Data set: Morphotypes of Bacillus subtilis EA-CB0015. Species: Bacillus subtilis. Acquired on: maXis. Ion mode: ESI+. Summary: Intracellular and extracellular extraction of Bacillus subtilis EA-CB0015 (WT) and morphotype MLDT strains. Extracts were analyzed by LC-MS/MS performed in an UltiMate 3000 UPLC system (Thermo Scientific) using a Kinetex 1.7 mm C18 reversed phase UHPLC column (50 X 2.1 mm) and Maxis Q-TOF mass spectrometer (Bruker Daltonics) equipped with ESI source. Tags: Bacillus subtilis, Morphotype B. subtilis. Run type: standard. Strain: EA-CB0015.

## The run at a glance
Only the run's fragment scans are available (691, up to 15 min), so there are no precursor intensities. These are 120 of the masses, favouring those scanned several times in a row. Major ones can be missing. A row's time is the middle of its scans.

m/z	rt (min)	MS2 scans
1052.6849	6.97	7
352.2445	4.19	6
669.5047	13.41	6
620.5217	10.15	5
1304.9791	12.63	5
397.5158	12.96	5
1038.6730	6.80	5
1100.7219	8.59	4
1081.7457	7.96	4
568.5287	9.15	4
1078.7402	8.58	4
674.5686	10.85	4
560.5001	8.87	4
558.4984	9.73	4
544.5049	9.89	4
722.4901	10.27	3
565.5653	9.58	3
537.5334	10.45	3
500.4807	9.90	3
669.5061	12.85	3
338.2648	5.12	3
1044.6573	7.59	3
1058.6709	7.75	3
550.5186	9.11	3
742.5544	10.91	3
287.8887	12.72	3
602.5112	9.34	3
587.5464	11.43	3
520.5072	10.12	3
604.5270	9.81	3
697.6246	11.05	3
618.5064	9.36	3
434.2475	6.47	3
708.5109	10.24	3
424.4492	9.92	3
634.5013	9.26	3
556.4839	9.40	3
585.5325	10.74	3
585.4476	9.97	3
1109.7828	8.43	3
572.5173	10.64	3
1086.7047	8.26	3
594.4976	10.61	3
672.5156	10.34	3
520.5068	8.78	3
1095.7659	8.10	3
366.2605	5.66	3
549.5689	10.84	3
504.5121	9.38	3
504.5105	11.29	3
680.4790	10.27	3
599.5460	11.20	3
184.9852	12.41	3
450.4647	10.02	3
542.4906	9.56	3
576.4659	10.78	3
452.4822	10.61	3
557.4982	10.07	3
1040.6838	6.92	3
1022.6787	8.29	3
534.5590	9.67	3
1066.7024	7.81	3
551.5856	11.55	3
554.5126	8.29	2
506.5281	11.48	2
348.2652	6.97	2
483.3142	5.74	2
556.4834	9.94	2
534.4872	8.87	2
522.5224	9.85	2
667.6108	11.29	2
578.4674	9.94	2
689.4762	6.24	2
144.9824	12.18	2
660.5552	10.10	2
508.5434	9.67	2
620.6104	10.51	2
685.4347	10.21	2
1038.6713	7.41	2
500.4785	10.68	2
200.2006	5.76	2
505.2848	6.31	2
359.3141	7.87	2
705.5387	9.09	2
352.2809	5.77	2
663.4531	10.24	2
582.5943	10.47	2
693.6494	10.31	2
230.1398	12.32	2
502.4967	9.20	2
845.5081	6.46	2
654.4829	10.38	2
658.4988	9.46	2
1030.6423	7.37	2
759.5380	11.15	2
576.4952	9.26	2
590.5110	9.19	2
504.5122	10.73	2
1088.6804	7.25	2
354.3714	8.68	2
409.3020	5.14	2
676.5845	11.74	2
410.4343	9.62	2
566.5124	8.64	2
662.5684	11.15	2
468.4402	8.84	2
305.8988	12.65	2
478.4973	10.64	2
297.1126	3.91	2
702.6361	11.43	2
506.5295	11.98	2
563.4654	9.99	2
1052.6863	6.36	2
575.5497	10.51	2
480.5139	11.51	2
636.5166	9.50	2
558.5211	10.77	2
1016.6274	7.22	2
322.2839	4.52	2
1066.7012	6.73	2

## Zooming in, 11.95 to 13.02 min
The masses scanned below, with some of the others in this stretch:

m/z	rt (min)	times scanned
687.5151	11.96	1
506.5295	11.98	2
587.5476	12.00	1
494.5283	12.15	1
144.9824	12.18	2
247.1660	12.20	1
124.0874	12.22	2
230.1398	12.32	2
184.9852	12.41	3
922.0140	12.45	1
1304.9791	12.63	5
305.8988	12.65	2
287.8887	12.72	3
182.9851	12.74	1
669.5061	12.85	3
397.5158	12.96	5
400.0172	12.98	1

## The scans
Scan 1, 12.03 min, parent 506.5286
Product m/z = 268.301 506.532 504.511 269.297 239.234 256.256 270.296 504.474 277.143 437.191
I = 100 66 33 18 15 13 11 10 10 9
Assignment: C34H68NO+; most likely C34H67NO as [M+H]+. No structure assigned.

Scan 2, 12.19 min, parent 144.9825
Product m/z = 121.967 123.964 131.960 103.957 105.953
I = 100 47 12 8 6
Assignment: Likely inorganic or metal-containing ion.

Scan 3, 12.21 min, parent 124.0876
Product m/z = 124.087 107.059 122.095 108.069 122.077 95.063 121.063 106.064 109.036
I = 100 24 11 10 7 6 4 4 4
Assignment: C6H10N3+; most likely C6H9N3 as [M+H]+. No structure assigned.

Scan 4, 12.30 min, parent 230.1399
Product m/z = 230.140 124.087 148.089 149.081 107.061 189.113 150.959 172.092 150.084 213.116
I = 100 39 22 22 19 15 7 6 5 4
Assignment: Ion formula C12H16N5+; adduct and structure open. Class: Diazines.

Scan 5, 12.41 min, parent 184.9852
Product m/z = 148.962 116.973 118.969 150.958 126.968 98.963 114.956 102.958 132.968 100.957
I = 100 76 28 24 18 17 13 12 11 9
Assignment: Likely inorganic or metal-containing ion.

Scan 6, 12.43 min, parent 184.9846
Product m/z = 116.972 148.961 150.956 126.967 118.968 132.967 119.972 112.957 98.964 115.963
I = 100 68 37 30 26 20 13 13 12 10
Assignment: Likely inorganic or metal-containing ion.

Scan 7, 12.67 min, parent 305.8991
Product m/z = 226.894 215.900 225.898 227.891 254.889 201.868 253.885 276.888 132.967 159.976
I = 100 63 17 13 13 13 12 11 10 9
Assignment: Likely inorganic or metal-containing ion. A better scan would help confirm this.

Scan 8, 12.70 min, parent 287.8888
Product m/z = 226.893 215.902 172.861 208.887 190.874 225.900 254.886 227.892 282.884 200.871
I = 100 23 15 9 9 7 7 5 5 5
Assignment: Likely inorganic or metal-containing ion.

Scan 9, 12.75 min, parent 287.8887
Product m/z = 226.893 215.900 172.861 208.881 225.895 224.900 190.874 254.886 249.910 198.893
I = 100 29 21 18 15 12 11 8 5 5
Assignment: Likely inorganic or metal-containing ion.

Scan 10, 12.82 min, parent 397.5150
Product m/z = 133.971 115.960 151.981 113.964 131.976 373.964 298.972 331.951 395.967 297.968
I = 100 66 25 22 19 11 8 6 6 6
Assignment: Likely inorganic or metal-containing ion.

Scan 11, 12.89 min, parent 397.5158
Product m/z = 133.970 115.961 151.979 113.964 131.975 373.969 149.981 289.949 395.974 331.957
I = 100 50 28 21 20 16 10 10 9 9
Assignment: Likely inorganic or metal-containing ion.

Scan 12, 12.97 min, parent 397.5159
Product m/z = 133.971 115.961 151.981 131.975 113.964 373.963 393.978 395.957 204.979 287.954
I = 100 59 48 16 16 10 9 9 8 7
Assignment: Likely inorganic or metal-containing ion.

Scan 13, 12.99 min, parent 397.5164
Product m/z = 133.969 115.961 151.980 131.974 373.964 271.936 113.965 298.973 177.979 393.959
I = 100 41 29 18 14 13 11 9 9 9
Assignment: Likely inorganic or metal-containing ion.

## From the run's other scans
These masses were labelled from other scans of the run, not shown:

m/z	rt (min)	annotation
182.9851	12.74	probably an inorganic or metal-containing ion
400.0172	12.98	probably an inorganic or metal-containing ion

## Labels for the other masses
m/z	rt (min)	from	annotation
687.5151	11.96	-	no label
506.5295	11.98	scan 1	probably C34H67NO [M+H]+
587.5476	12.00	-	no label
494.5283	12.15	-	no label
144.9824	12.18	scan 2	probably an inorganic or metal-containing ion
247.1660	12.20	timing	probably [2M+H]+ of the molecule that gives 124.0874 (C6H9N3)
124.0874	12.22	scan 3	probably C6H9N3 [M+H]+
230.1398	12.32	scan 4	C12H16N5+
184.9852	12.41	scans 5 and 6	probably an inorganic or metal-containing ion
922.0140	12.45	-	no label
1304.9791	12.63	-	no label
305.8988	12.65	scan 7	probably an inorganic or metal-containing ion
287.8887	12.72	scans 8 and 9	probably an inorganic or metal-containing ion
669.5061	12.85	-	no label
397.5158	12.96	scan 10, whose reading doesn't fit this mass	no label

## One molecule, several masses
- At 12.22 min, 2 masses probably come from one molecule, C6H9N3: 124.0874 [M+H]+ and 247.1660 [2M+H]+.